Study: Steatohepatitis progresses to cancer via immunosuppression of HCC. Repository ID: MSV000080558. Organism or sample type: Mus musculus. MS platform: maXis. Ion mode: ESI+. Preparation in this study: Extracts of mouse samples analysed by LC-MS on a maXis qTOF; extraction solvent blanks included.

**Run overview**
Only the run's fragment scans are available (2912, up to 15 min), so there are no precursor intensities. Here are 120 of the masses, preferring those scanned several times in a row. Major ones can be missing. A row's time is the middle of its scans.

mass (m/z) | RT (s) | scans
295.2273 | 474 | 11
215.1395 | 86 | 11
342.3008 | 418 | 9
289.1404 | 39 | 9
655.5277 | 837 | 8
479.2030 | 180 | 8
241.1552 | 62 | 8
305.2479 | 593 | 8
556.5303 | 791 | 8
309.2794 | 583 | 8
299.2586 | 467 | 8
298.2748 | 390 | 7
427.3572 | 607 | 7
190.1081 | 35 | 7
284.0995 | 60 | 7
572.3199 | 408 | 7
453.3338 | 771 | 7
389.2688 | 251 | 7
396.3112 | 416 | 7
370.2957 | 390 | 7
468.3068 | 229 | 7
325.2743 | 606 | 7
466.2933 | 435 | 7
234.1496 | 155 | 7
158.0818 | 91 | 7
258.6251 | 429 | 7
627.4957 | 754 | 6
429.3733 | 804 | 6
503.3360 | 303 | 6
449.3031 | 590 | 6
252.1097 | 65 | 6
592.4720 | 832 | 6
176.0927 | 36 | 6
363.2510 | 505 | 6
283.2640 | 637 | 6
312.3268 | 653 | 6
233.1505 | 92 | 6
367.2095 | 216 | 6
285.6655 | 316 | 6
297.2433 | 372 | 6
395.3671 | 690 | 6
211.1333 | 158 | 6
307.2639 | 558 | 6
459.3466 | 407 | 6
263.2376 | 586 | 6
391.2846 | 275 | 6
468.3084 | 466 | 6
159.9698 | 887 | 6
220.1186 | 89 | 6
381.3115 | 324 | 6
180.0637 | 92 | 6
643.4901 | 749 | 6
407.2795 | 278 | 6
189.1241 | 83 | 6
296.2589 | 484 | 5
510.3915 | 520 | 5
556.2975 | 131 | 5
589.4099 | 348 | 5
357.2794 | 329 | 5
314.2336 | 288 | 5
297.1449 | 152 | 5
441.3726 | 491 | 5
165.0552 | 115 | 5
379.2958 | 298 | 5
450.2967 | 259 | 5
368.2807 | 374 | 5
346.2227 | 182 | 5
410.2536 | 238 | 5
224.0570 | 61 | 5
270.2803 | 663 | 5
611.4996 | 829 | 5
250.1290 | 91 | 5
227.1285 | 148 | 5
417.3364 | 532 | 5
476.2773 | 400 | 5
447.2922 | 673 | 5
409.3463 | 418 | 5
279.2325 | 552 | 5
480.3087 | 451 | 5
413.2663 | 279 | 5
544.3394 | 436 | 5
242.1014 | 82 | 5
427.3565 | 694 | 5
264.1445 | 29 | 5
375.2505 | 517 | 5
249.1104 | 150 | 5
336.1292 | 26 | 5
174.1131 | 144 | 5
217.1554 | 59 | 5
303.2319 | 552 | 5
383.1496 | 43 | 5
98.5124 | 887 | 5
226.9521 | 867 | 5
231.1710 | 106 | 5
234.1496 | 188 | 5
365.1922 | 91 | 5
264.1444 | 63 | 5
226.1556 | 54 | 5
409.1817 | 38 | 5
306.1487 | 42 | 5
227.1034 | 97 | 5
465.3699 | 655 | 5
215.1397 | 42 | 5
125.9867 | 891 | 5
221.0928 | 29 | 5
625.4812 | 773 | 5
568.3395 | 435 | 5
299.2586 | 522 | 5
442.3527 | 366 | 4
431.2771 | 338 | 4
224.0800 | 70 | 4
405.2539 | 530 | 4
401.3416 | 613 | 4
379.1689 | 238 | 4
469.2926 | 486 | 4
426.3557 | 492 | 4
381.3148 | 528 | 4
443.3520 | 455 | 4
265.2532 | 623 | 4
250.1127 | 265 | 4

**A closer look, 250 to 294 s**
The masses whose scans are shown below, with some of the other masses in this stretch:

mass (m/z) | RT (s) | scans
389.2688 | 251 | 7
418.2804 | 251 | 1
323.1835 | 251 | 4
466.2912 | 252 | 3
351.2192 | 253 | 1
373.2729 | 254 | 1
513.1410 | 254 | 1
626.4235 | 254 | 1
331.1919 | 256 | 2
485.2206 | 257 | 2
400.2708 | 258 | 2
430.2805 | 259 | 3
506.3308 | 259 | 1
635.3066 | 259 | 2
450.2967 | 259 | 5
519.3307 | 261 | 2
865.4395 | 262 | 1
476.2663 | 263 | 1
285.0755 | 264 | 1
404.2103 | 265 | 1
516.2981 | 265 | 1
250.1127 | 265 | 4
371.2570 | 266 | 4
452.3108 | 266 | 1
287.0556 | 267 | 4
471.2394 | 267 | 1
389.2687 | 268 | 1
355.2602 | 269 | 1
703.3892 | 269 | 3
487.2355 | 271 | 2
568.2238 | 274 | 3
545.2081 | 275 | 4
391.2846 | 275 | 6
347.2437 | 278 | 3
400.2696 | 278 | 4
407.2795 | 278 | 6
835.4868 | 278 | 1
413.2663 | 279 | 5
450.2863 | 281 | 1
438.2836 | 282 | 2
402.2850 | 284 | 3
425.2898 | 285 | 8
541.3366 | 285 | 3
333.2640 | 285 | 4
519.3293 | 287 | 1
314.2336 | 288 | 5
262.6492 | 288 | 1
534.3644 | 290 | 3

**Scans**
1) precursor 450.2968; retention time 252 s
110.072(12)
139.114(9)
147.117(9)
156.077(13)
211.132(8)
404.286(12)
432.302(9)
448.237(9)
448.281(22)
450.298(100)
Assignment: Tentative composition C24H40N3O5+.

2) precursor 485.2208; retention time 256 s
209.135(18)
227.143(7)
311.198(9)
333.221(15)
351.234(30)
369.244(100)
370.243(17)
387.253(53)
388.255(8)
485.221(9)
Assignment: The ion is C24H37O8S+. Class: Steroids and steroid derivatives.
Fragment ions: 209.135: C13H21S+ | 227.143: C16H19O+ | 351.234: C21H35O2S+ (loss of C3H2O6) | 369.244: C21H37O3S+ (loss of C3O5) | 387.253: C24H35O4+ (loss of H2O4S) | 485.221: C24H37O8S+ (precursor)

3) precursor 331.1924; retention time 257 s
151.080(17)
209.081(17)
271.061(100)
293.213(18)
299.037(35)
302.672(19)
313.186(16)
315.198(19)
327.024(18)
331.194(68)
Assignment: Unassigned.

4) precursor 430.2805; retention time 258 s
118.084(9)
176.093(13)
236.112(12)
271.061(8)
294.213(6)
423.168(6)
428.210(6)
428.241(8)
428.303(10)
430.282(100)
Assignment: No annotation.

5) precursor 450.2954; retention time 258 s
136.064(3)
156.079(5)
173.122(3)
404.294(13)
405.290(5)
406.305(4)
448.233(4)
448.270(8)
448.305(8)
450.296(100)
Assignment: Tentative composition C24H40N3O5+. A better scan would help confirm this.

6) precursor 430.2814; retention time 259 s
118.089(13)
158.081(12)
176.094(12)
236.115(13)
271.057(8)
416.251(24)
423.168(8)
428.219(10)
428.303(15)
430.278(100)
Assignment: Unassigned.

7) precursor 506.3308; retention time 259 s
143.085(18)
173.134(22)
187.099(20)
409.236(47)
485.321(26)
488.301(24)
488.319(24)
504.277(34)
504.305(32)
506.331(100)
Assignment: Neutral losses: H2O to 488.319.

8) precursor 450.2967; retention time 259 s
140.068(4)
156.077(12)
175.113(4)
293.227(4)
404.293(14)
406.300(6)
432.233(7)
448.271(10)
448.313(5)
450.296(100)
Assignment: Tentative composition C24H40N3O5+.

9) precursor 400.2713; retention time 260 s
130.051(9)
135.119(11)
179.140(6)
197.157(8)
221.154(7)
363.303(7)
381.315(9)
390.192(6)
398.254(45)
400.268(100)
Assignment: Tentative composition C21H38NO6+. A better scan would help confirm this.

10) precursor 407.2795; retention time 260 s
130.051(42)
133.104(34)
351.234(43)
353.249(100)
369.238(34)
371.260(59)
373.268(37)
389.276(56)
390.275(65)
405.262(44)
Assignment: Neutral losses: 2 H2O to 371.260, 3 H2O to 353.249. Low-mass fragments fit 130.051 C5H8NO3+.

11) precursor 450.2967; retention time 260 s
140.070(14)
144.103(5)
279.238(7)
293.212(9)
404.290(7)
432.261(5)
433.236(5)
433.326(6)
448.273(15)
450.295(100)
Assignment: Tentative composition C24H40N3O5+. A better scan would help confirm this.
Fragment ions: 140.070: C7H10NO2+ | 144.103: C7H14NO2+ | 293.212: C18H29O3+ (loss of C6H11N3O2) | 404.290: C23H38N3O3+ (loss of CH2O2) | 432.261: C24H36N2O5+• | 450.295: C24H40N3O5+ (precursor)

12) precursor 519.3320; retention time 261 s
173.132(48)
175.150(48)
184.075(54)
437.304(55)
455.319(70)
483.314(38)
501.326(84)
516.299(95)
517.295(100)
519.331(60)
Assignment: Neutral losses: 2 H2O to 483.314.

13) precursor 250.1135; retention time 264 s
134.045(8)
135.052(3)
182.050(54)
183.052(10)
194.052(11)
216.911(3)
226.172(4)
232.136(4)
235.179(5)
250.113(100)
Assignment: Tentatively N-(3-methylbut-2-enyl)-2-methylsulfanyl-7H-purin-6-amine, CSc1nc(NCC=C(C)C)c2[nH]cnc2n1 (C11H15N5S, [M+H]+). A better scan would help confirm this.
Fragment ions: 134.045: C5H4N5+ (loss of C6H12S) | 182.050: C6H8N5S+ (loss of C5H8) | 250.113: C11H16N5S+ (precursor)
Structure candidates for C11H15N5S [M+H]+, most likely first: N-(3-methylbut-2-enyl)-2-methylsulfanyl-7H-purin-6-amine, CSc1nc(NCC=C(C)C)c2[nH]cnc2n1: 0.54 | other: 0.46

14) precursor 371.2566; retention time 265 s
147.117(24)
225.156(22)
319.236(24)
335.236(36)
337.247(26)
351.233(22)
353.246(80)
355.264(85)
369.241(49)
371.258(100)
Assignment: Tentative composition C24H35O3+.

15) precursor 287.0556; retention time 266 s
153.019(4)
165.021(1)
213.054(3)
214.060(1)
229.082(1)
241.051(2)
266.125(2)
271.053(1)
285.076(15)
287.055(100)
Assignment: The ion is C15H11O6+.

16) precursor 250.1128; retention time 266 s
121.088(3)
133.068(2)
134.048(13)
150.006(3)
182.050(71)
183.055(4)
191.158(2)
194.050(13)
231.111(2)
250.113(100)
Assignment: Tentatively N-(3-methylbut-2-enyl)-2-methylsulfanyl-7H-purin-6-amine, CSc1nc(NCC=C(C)C)c2[nH]cnc2n1 (C11H15N5S, [M+H]+). A better scan would help confirm this.
Fragment ions: 182.050: C6H8N5S+ (loss of C5H8) | 194.050: C7H8N5S+ (loss of C4H8) | 250.113: C11H16N5S+ (precursor)
Structure candidates for C11H15N5S [M+H]+, most likely first: N-(3-methylbut-2-enyl)-2-methylsulfanyl-7H-purin-6-amine, CSc1nc(NCC=C(C)C)c2[nH]cnc2n1: 0.54 | other: 0.46

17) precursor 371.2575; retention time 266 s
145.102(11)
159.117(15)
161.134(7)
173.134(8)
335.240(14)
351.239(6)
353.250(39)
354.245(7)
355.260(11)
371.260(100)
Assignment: The ion is C24H35O3+.
Fragment ions: 145.102: C11H13+ | 159.117: C12H15+ | 161.134: C12H17+ | 173.134: C13H17+ (loss of C11H18O3) | 353.250: C24H33O2+ (loss of H2O) | 371.260: C24H35O3+ (precursor)

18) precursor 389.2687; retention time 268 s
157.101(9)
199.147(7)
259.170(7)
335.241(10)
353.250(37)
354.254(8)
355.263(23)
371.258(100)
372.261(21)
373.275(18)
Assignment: The ion is C24H37O4+. Class: Steroids and steroid derivatives.
Fragment ions: 157.101: C12H13+ | 199.147: C15H19+ (loss of C9H18O4) | 259.170: C17H23O2+ (loss of C7H14O2) | 353.250: C24H33O2+ (loss of 2 H2O) | 371.258: C24H35O3+ (loss of H2O)

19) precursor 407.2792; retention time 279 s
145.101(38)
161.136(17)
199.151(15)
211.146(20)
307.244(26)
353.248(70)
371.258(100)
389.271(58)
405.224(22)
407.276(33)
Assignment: The ion is C24H39O5+. Class: Steroids and steroid derivatives.
Fragment ions: 145.101: C11H13+ | 307.244: C23H31+ | 353.248: C24H33O2+ (loss of 3 H2O) | 371.258: C24H35O3+ (loss of 2 H2O) | 389.271: C24H37O4+ (loss of H2O) | 407.276: C24H39O5+ (precursor)
Structure candidates for C24H38O5 [M+H]+, most likely first: 3-alpha-7-beta-12-keto, CC(CCC(=O)O)C1CCC2C3C(O)CC4CC(O)CCC4(C)C3CC(=O)C12C: 0.07 | 3alpha,12beta-Dihydroxy-11-oxo-5beta-cholan-24-oic Acid, CC(CCC(=O)O)C1CCC2C3CCC4CC(O)CCC4(C)C3C(=O)C(O)C12C: 0.04 | other: 0.89

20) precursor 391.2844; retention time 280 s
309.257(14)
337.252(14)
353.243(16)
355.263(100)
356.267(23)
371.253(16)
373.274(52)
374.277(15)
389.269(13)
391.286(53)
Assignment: The ion is C24H39O4+. Class: Steroids and steroid derivatives.
Fragment ions: 309.257: C23H33+ | 337.252: C24H33O+ (loss of 3 H2O) | 355.263: C24H35O2+ (loss of 2 H2O) | 373.274: C24H37O3+ (loss of H2O) | 391.286: C24H39O4+ (precursor)

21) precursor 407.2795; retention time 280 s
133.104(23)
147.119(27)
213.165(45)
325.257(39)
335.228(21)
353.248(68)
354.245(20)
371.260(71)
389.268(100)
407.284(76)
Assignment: Neutral losses: H2O to 389.268, 2 H2O to 371.260, 3 H2O to 353.248.

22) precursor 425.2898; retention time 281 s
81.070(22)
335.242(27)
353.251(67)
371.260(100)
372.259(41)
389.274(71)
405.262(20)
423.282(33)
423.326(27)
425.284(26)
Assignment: Ion C24H41O6+, likely [M+H]+ of C24H40O6; structure open.

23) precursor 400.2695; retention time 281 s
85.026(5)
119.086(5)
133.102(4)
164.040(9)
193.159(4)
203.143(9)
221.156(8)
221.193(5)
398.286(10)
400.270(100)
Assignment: Tentative composition C21H38NO6+. A better scan would help confirm this.

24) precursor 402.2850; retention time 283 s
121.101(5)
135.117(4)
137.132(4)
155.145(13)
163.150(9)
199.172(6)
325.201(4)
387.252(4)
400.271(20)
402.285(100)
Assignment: Tentative composition C21H40NO6+.

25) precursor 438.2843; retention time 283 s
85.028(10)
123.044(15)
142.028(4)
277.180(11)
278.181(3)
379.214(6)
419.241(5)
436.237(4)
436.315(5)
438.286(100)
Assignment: Lipid: CAR 17:4;O2 (C24H39NO6, [M+H]+). The places of the oxygens and of any double bond are not determined.
Fragment ions: 85.028: C4H5O2+ | 123.044: C7H7O2+ | 277.180: C17H25O3+ (loss of C7H15NO3) | 379.214: C21H31O6+ (loss of C3H9N) | 438.286: C24H40NO6+ (precursor)

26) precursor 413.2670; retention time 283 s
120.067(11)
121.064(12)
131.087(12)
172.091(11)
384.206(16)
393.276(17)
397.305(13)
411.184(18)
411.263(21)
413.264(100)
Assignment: Tentative composition C24H38NaO4+. A better scan would help confirm this.

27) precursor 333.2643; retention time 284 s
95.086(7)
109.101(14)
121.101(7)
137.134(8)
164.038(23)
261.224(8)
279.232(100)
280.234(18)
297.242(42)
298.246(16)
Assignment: Ion C18H37O5+, likely [M+H]+ of C18H36O5; structure open. Class: Fatty Acyls.
Fragment ions: 95.086: C7H11+ | 109.101: C8H13+ | 121.101: C9H13+ | 137.134: C10H17+ | 279.232: C18H31O2+ (loss of 3 H2O) | 297.242: C18H33O3+ (loss of 2 H2O)

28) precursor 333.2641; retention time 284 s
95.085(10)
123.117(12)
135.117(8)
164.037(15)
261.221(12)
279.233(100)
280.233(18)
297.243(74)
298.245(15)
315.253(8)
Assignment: Ion C18H37O5+, likely [M+H]+ of C18H36O5; structure open. Class: Fatty Acyls.
Fragment ions: 95.085: C7H11+ | 123.117: C9H15+ | 135.117: C10H15+ | 261.221: C18H29O+ | 279.233: C18H31O2+ (loss of 3 H2O) | 297.243: C18H33O3+ (loss of 2 H2O) | 315.253: C18H35O4+ (loss of H2O)

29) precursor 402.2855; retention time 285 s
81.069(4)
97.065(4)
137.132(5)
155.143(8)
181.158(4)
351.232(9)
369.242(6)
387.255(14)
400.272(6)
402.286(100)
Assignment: Tentative composition C21H40NO6+. A better scan would help confirm this.

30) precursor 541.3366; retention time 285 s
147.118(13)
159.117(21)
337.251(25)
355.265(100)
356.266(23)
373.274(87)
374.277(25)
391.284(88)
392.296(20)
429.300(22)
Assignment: Tentative composition C29H49O9+. A better scan would help confirm this.
Fragment ions: 147.118: C11H15+ | 159.117: C12H15+ | 373.274: C24H37O3+ (loss of C5H12O6) | 391.284: C24H39O4+ (loss of C5H10O5) | 429.300: C27H41O4+

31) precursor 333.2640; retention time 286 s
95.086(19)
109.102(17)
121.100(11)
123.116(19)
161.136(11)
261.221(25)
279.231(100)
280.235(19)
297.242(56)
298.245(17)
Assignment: Ion C18H37O5+, likely [M+H]+ of C18H36O5; structure open. Class: Fatty Acyls.
Fragment ions: 95.086: C7H11+ | 109.102: C8H13+ | 123.116: C9H15+ | 261.221: C18H29O+ | 279.231: C18H31O2+ (loss of 3 H2O) | 297.242: C18H33O3+ (loss of 2 H2O)

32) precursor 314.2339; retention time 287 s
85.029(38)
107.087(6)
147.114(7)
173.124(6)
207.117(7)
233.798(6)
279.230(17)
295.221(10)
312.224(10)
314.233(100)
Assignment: Tentative composition C17H32NO4+. A better scan would help confirm this.

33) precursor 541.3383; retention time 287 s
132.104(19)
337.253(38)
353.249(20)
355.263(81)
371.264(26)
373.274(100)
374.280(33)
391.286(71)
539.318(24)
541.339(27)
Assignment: Tentative composition C29H49O9+. A better scan would help confirm this.

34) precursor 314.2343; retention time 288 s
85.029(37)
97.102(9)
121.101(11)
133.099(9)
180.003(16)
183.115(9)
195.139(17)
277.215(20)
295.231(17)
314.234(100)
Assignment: Tentative composition C17H32NO4+. A better scan would help confirm this.

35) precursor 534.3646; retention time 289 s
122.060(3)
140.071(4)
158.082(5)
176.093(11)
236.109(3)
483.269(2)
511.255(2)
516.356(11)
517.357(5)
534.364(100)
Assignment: Tentative composition C27H52NO9+.
Fragment ions: 122.060: C7H8NO+ | 140.071: C7H10NO2+ | 158.082: C7H12NO3+ | 176.093: C7H14NO4+ | 516.356: C27H50NO8+ (loss of H2O) | 534.364: C27H52NO9+ (precursor)

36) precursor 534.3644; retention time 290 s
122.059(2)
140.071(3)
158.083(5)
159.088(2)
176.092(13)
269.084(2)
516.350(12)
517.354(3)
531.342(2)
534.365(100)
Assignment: Tentative composition C27H52NO9+.
Fragment ions: 140.071: C7H10NO2+ | 176.092: C7H14NO4+ | 516.350: C27H50NO8+ (loss of H2O) | 534.365: C27H52NO9+ (precursor)

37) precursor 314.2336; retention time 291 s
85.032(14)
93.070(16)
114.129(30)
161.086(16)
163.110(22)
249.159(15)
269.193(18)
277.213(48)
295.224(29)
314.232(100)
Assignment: Tentative composition C17H32NO4+. A better scan would help confirm this. Much of the strong signal is not assigned to this ion.

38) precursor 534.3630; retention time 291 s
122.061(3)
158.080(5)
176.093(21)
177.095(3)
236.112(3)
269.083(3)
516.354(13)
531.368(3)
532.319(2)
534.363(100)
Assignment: Neutral losses: H2O to 516.354. Low-mass fragments fit 122.061 C7H8NO+.

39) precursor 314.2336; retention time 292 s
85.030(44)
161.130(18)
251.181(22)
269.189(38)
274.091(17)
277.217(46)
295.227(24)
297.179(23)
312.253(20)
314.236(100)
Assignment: Tentative composition C17H32NO4+. A better scan would help confirm this. Much of the strong signal is not assigned to this ion.

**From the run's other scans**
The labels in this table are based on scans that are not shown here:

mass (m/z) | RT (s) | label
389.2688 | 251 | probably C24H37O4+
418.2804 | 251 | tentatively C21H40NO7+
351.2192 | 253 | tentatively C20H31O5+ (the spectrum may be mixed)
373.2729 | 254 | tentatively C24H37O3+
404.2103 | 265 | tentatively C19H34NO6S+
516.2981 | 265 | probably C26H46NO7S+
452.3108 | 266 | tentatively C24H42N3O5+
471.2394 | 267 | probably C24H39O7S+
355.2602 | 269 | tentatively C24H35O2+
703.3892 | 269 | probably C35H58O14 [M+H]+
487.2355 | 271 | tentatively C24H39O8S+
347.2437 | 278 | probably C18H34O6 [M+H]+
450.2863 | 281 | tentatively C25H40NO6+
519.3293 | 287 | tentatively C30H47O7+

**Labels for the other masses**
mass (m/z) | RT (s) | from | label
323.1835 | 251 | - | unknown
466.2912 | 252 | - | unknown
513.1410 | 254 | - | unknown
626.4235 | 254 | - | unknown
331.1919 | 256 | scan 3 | unknown
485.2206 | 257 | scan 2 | C24H37O8S+
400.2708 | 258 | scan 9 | tentatively C21H38NO6+
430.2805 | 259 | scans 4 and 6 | unknown
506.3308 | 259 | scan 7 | unknown
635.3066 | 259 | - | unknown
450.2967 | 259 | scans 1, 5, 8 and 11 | tentatively C24H40N3O5+
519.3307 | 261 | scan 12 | unknown
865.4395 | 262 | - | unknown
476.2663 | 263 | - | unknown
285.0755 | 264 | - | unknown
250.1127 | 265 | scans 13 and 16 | tentatively N-(3-methylbut-2-enyl)-2-methylsulfanyl-7H-purin-6-amine, C11H15N5S [M+H]+
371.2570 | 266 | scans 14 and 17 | tentatively C24H35O3+
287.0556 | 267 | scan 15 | probably C15H11O6+
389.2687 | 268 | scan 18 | C24H37O4+
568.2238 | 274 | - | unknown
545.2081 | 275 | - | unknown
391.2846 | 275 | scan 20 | C24H39O4+
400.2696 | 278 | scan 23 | tentatively C21H38NO6+
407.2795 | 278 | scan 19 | C24H39O5+
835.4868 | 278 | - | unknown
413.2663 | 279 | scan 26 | tentatively C24H38NaO4+
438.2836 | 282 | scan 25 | CAR 17:4;O2, C24H39NO6 [M+H]+
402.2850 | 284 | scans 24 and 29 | tentatively C21H40NO6+
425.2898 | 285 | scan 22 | probably C24H40O6 [M+H]+
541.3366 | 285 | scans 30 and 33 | tentatively C29H49O9+
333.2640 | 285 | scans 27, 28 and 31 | probably C18H36O5 [M+H]+
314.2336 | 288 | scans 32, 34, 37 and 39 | tentatively C17H32NO4+
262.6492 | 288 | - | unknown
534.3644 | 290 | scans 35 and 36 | tentatively C27H52NO9+